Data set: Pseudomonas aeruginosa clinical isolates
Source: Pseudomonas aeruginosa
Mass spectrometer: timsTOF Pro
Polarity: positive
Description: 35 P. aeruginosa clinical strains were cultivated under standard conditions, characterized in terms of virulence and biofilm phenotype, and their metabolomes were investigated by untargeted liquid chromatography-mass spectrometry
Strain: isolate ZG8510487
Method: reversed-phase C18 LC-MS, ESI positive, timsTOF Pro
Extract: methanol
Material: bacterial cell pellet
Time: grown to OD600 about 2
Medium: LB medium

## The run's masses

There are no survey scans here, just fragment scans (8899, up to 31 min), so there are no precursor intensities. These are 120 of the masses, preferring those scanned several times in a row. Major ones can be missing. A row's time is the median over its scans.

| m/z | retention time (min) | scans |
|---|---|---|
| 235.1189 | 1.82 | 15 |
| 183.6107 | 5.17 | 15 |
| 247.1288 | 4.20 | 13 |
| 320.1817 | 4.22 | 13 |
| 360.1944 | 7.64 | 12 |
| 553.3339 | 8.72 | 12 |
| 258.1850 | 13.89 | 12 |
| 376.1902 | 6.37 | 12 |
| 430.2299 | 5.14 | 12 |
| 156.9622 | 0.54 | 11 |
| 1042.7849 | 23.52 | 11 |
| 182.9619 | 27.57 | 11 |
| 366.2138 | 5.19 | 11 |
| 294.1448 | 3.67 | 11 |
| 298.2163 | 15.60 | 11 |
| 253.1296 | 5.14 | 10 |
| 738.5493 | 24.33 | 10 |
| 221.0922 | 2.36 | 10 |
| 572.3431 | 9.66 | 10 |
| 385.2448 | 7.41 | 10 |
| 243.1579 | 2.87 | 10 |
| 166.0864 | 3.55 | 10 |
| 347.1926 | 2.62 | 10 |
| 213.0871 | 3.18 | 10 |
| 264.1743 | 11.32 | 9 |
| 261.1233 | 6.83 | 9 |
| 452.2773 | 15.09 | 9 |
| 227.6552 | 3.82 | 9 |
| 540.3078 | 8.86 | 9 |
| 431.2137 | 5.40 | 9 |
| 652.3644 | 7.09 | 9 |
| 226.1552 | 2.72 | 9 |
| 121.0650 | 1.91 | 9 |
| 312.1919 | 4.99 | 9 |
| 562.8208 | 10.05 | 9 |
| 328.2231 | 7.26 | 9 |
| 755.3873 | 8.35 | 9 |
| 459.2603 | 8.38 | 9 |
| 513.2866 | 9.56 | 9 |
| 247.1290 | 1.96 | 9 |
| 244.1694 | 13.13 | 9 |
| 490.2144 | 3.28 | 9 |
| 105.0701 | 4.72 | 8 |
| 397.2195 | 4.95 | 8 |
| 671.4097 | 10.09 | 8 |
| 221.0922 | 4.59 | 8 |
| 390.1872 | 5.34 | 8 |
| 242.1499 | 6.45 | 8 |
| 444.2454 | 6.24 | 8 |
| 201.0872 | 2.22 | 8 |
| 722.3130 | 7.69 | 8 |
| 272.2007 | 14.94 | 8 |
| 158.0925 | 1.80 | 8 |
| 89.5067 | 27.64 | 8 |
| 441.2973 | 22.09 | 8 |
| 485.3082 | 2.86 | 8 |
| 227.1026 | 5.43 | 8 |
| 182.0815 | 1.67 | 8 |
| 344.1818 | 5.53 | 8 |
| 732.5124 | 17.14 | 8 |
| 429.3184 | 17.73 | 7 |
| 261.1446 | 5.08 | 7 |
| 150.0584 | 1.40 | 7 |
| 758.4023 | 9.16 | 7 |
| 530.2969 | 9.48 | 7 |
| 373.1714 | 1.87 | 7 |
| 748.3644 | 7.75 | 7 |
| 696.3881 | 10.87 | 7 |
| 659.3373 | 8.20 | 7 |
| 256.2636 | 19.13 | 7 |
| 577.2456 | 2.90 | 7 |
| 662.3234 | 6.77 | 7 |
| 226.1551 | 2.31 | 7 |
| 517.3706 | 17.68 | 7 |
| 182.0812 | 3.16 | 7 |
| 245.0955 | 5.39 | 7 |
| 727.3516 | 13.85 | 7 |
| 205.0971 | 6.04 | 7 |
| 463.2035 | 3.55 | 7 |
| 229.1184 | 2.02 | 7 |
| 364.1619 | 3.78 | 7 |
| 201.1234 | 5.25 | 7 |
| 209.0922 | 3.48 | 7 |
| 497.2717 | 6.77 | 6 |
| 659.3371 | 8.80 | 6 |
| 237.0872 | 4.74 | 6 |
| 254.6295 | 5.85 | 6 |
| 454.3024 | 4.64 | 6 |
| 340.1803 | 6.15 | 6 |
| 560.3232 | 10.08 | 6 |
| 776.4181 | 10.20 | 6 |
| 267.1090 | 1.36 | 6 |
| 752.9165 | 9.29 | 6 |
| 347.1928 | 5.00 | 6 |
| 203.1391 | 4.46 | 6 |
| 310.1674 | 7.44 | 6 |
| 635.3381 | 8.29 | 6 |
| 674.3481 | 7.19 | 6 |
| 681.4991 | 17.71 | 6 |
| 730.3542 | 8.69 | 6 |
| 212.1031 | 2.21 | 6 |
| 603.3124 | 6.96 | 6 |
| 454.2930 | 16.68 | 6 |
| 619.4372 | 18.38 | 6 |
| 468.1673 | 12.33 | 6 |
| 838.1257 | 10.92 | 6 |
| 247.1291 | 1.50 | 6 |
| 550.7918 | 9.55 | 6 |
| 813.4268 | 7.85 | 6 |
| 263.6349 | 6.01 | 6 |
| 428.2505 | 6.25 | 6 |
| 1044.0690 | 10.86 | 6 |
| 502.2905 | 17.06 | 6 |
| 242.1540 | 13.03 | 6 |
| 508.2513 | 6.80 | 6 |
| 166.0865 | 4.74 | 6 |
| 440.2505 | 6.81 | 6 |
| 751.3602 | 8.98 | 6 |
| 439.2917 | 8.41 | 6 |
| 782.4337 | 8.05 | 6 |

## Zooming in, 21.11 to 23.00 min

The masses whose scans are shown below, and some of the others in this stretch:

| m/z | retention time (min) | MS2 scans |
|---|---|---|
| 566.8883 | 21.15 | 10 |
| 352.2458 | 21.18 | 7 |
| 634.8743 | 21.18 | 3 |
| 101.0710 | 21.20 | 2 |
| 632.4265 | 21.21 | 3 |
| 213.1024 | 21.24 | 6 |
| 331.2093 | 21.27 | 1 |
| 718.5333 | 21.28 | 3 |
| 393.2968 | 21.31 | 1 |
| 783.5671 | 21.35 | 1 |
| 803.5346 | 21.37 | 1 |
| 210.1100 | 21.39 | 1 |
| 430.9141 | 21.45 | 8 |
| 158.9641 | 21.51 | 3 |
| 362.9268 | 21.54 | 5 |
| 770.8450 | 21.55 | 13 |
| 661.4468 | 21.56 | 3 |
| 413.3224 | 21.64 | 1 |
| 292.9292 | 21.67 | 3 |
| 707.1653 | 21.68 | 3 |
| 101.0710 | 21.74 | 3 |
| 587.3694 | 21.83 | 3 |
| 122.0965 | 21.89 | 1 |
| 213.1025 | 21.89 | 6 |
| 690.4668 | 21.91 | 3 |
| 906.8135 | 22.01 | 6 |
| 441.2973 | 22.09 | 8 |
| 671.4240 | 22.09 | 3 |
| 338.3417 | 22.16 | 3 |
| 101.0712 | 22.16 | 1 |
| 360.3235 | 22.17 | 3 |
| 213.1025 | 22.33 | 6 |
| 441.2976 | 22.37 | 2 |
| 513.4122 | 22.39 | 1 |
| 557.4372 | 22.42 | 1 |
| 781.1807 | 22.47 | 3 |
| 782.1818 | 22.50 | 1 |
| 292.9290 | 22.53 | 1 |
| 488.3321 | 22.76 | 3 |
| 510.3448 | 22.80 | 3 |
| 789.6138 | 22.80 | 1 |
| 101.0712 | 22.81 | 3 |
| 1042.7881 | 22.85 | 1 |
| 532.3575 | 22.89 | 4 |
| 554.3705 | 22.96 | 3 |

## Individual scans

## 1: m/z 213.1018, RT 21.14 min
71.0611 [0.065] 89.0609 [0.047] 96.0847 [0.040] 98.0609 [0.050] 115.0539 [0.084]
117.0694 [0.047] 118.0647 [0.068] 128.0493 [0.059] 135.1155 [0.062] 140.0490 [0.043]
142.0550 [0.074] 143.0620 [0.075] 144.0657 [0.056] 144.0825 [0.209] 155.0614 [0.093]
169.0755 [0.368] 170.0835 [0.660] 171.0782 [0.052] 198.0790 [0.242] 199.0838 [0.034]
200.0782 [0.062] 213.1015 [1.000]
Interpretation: Likely Harmine, COc1ccc2c(c1)[nH]c1c(C)nccc12 (C13H12N2O, [M+H]+). Estimated probability 0.83. Class: Harmala alkaloids.
Fragment ions:
- 71.0611 C3H7N2+ loss of C10H6O
- 98.0609 C5H8NO+ loss of C8H5N
- 115.0539 C9H7+ loss of C4H6N2O
- 117.0694 C9H9+ loss of C4H4N2O
- 118.0647 C8H8N+ loss of C5H5NO
- 128.0493 C9H6N+ loss of C4H7NO
- 140.0490 C10H6N+ loss of C3H7NO
- 155.0614 C10H7N2+ loss of C3H6O
- 169.0755 C11H9N2+ loss of C2H4O
- 170.0835 C11H10N2+•
- 198.0790 C12H10N2O+•
- 213.1015 precursor
Candidates for C13H12N2O [M+H]+, with the chance of each:
- Harmine, COc1ccc2c(c1)[nH]c1c(C)nccc12, p=0.83
- not listed, p=0.17

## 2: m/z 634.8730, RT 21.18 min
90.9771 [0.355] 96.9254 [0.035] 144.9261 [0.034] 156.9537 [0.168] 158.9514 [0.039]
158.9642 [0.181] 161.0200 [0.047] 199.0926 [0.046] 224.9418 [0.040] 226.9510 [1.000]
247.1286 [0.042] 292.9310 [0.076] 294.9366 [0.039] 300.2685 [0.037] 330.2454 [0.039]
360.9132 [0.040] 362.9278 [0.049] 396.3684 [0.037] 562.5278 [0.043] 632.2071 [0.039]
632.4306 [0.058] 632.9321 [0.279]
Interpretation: Reads as salt cluster ion. Estimated probability 0.80.

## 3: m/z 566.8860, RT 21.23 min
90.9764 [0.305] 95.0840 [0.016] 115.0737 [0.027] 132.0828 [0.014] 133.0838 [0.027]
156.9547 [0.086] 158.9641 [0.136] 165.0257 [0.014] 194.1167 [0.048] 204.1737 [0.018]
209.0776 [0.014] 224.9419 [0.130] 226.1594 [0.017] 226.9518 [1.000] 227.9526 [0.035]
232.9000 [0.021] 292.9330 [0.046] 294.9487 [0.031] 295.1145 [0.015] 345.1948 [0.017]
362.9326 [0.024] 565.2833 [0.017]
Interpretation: Reads as salt cluster ion. Estimated probability 0.80.

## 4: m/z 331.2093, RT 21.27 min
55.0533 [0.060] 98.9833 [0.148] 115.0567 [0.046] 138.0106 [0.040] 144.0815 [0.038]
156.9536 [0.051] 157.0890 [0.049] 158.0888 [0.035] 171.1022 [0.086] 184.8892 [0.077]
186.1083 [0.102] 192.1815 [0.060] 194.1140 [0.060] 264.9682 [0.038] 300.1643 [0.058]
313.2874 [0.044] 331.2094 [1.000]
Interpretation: Formula: undetermined. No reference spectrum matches.

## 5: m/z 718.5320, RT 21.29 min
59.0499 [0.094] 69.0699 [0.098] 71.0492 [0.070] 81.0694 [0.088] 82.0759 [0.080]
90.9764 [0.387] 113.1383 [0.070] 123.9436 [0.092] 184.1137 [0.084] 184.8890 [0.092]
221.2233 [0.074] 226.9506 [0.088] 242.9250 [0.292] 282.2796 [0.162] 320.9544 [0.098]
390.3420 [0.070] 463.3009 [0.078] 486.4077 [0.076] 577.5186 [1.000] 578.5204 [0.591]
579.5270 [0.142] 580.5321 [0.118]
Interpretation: Low-mass fragments fit 81.0694 C6H9+, 71.0492 C4H7O+, 69.0699 C5H9+. Formula: undetermined. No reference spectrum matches.

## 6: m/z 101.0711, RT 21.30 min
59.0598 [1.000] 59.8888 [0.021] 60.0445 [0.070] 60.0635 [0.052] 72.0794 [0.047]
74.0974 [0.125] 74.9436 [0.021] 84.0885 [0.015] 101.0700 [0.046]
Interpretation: C4H9N2O+; most likely C4H8N2O as [M+H]+. No structure assigned. Estimated probability 0.82. Class: Carboxylic acids and derivatives.
Fragment ions:
- 59.0598 C2H7N2+ loss of C2H2O
- 60.0445 C2H6NO+ loss of C2H3N
- 101.0700 precursor
Candidates for C4H8N2O [M+H]+, with the chance of each:
- N-(1-aminoethylidene)acetamide, CC(=O)N=C(C)N, p=0.20
- N-(methyliminomethyl)acetamide, CN=CNC(C)=O, p=0.05
- not listed, p=0.75

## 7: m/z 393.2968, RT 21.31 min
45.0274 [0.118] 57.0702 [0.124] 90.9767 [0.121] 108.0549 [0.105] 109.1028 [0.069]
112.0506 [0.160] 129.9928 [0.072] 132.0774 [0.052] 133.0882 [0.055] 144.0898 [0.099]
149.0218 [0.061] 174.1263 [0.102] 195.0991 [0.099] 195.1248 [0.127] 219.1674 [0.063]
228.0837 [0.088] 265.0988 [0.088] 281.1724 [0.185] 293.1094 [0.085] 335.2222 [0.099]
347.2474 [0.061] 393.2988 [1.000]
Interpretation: Ion formula probably C22H42NaO4+. A better scan would help confirm this.

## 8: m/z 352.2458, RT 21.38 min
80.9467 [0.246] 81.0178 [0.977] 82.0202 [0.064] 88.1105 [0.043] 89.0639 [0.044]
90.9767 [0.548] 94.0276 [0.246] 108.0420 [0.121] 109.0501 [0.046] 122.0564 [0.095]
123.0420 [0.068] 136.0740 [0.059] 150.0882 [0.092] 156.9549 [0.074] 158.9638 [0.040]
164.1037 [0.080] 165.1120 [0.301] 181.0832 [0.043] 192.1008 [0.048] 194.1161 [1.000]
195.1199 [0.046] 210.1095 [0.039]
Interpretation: C18H35NNaO4+; most likely C18H35NO4 as [M+Na]+. No structure assigned. Estimated probability 0.73.
Fragment ions:
- 108.0420 C4H7NNaO+
- 109.0501 C3H9O4+
- 123.0420 C5H8NaO2+
- 136.0740 C6H11NNaO+
- 150.0882 C7H13NNaO+
- 165.1120 C7H17O4+ loss of C11H18NNa
- 181.0832 C8H14NaO3+ loss of C10H21NO
- 194.1161 C9H17NNaO2+ loss of C9H18O2
Candidates for C18H35NO4 [M+Na]+, with the chance of each:
- CCCCCCCCC1OOC(CCCCCCCC(N)=O)O1 (in silico), p=0.18
- not listed, p=0.82

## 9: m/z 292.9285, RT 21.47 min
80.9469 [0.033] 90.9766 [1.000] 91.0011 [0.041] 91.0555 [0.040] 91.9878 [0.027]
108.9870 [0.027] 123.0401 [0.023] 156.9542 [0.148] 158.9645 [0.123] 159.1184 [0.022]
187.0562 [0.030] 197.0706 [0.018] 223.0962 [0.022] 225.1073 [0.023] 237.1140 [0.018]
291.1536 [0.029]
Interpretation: Reads as inorganic or metal-containing ion. Estimated probability 0.80.

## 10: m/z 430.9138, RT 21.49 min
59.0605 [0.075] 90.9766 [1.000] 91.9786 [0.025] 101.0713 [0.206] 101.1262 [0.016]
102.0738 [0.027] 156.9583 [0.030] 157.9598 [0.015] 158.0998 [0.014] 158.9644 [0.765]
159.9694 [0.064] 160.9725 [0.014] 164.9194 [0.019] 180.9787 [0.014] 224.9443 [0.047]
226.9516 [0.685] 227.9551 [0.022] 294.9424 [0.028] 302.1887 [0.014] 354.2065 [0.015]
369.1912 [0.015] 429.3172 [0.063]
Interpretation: Reads as salt cluster ion. Estimated probability 0.84.

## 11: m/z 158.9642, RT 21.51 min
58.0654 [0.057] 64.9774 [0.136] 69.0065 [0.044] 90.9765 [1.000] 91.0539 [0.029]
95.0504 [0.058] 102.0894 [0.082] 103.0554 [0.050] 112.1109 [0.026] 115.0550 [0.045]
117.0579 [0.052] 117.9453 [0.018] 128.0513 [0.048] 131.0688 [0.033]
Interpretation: Reads as salt cluster ion. Estimated probability 0.80.

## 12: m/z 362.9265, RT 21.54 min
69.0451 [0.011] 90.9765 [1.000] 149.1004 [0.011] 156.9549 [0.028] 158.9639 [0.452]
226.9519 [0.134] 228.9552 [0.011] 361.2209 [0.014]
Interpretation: Reads as salt cluster ion. Estimated probability 0.94.

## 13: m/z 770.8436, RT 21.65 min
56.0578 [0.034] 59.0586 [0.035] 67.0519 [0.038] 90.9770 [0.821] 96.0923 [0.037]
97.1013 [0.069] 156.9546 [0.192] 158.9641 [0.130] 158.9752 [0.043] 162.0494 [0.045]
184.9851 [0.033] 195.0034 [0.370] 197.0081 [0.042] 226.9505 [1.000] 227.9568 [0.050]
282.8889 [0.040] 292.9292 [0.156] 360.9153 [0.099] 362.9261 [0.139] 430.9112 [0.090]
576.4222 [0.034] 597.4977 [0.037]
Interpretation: Likely salt cluster ion: C8H15O23P2Na10+. Estimated probability 0.74.

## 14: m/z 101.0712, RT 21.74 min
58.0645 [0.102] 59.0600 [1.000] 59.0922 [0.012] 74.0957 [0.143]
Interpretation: C4H9N2O+; most likely C4H8N2O as [M+H]+. No structure assigned. Estimated probability 0.76.
Fragment ions:
- 58.0645 C3H8N+ loss of HNCO
- 59.0600 C2H7N2+ loss of C2H2O

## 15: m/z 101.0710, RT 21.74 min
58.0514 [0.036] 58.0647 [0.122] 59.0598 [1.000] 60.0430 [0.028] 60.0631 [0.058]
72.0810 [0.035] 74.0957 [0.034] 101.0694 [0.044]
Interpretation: C4H9N2O+; most likely C4H8N2O as [M+H]+. No structure assigned. Estimated probability 0.82. Class: Carboxylic acids and derivatives.
Fragment ions:
- 58.0647 C3H8N+ loss of HNCO
- 59.0598 C2H7N2+ loss of C2H2O
Candidates for C4H8N2O [M+H]+, with the chance of each:
- N-(1-aminoethylidene)acetamide, CC(=O)N=C(C)N, p=0.20
- N-(methyliminomethyl)acetamide, CN=CNC(C)=O, p=0.05
- not listed, p=0.75

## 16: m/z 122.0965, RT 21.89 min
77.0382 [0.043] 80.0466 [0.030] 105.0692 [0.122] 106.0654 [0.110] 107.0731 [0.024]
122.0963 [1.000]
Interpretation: C8H12N+; most likely C8H11N as [M+H]+. No structure assigned. Estimated probability 0.98.
Fragment ions:
- 77.0382 C6H5+ loss of C2H7N
- 105.0692 C8H9+ loss of NH3
- 106.0654 C7H8N+ loss of CH4
- 122.0963 precursor

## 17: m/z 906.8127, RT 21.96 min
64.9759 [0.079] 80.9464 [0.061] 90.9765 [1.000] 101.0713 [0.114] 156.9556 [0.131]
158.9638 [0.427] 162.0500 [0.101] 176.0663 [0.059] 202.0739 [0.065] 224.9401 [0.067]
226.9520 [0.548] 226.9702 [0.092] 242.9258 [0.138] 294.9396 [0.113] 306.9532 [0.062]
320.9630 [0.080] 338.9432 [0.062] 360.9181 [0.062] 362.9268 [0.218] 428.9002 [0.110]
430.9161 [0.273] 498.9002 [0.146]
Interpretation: Low-mass fragments fit 101.0713 C4H9N2O+. Formula: undetermined. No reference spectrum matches.

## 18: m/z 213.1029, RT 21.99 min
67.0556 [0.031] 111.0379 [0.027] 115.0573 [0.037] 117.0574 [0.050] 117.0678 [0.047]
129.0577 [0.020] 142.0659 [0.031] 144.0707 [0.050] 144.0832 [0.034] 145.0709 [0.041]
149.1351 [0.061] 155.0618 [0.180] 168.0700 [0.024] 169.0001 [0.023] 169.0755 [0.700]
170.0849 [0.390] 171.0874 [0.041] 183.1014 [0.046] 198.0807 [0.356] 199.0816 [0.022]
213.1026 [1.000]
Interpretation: Level 2: Harmine | C13H12N2O | [M+H]+ | COc1ccc2c(c1)[nH]c1c(C)nccc12.
Fragment ions:
- 142.0659 C10H8N+ loss of C3H5NO
- 169.0755 C11H9N2+ loss of C2H4O
- 170.0849 C11H10N2+•
- 213.1026 precursor

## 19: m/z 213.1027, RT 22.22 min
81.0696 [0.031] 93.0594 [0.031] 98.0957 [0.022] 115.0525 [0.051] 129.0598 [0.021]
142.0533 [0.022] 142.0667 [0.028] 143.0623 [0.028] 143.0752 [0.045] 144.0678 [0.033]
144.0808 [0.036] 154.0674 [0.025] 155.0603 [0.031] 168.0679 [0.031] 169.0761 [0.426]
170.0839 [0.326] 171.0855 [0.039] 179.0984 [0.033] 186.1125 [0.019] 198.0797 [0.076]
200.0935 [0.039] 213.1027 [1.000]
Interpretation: C13H12N2O, seen as [M+H]+. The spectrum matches Harmine, COc1ccc2c(c1)[nH]c1c(C)nccc12 (MSI level 2). Stereochemistry is not determined.
Fragment ions:
- 144.0808 C10H10N+ loss of C3H3NO
- 155.0603 C10H7N2+ loss of C3H6O
- 169.0761 C11H9N2+ loss of C2H4O
- 170.0839 C11H10N2+•
- 198.0797 C12H10N2O+•
- 213.1027 precursor

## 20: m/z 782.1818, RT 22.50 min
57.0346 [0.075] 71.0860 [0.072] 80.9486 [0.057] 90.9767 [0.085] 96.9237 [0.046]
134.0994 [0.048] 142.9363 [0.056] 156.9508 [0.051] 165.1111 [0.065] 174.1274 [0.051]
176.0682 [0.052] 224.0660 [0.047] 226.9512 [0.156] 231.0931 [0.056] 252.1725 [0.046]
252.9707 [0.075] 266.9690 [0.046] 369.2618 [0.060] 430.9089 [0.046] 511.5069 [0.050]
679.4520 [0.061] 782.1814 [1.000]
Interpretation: Low-mass fragments fit 174.1274 C12H16N+, 71.0860 C5H11+. Formula: undetermined. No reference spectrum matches.

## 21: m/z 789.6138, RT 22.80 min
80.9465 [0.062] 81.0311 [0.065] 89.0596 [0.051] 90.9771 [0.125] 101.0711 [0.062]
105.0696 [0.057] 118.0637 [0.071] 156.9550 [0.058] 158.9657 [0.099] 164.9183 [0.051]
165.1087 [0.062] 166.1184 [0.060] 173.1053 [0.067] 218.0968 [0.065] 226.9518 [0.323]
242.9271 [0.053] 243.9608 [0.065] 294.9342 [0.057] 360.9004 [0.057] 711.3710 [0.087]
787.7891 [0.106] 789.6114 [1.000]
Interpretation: Low-mass fragments fit 105.0696 C8H9+, 101.0711 C4H9N2O+, 89.0596 C4H9O2+. Formula: undetermined. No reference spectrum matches.

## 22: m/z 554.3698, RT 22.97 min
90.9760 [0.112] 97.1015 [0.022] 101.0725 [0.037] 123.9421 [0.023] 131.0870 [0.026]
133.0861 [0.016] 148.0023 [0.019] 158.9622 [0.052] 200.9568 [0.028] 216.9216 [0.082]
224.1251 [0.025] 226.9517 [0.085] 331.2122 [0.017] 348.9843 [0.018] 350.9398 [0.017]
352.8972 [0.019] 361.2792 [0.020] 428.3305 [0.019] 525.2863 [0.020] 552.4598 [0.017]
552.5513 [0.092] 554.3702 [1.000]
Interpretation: Low-mass fragments fit 133.0861 C6H13O3+, 97.1015 C7H13+. Formula: undetermined. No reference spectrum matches.

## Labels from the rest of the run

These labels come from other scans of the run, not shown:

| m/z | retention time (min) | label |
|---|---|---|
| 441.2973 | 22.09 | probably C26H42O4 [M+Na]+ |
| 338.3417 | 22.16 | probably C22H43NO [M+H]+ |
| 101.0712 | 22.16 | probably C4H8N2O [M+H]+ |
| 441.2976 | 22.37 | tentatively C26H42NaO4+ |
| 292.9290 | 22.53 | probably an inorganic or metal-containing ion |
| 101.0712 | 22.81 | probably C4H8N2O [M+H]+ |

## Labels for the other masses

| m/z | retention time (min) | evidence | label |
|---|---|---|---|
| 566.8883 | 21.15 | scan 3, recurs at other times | probably a salt cluster ion (perhaps background, or a peak's tail) |
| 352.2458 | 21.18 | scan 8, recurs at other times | probably C18H35NO4 [M+Na]+ (perhaps background, or a peak's tail) |
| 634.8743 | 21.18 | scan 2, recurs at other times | probably a salt cluster ion (perhaps background, or a peak's tail) |
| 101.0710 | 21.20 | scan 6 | probably C4H8N2O [M+H]+ |
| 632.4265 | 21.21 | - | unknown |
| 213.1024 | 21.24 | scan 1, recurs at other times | likely Harmine, C13H12N2O [M+H]+ (perhaps background, or a peak's tail) |
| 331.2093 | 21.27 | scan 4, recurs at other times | unknown (perhaps background, or a peak's tail) |
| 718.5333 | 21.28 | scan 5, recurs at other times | unknown (perhaps background, or a peak's tail) |
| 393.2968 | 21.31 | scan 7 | tentatively C22H42NaO4+ |
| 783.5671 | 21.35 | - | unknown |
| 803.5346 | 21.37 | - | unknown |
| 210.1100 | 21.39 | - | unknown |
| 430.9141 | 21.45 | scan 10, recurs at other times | probably a salt cluster ion (perhaps background, or a peak's tail) |
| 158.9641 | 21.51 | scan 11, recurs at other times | probably a salt cluster ion (perhaps background, or a peak's tail) |
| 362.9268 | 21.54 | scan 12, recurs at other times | probably a salt cluster ion (perhaps background, or a peak's tail) |
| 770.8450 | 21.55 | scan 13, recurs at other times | probably a salt cluster ion (perhaps background, or a peak's tail) |
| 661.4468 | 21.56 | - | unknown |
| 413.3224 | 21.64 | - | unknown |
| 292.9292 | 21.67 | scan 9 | probably an inorganic or metal-containing ion |
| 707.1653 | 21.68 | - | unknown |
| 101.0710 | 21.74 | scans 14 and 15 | probably C4H8N2O [M+H]+ |
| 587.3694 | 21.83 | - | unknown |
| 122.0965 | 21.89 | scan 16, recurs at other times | probably C8H11N [M+H]+ (perhaps background, or a peak's tail) |
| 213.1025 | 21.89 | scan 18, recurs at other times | putatively Harmine, C13H12N2O [M+H]+ (perhaps background, or a peak's tail) |
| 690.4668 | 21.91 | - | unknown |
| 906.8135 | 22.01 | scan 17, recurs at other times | unknown (perhaps background, or a peak's tail) |
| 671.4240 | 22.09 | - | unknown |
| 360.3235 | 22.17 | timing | probably [M+Na]+ of the molecule that gives 338.3417 (C22H43NO) |
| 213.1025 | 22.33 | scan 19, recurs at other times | putatively Harmine, C13H12N2O [M+H]+ (perhaps background, or a peak's tail) |
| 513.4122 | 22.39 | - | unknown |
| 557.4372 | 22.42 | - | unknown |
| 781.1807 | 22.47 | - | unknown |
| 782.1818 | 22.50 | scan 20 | unknown |
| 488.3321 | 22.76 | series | probably an ethoxylated polymer, in a series 44.026 Da apart in neutral mass |
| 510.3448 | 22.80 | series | probably an ethoxylated polymer, in a series 44.026 Da apart in neutral mass |
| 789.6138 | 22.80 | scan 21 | unknown |
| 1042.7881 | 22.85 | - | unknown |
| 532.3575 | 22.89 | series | probably an ethoxylated polymer, in a series 44.026 Da apart in neutral mass |
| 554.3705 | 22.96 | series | probably an ethoxylated polymer, in a series 44.026 Da apart in neutral mass |

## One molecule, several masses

- At 22.16 min, 2 masses probably come from one molecule, C22H43NO: 338.3417 [M+H]+ and 360.3235 [M+Na]+.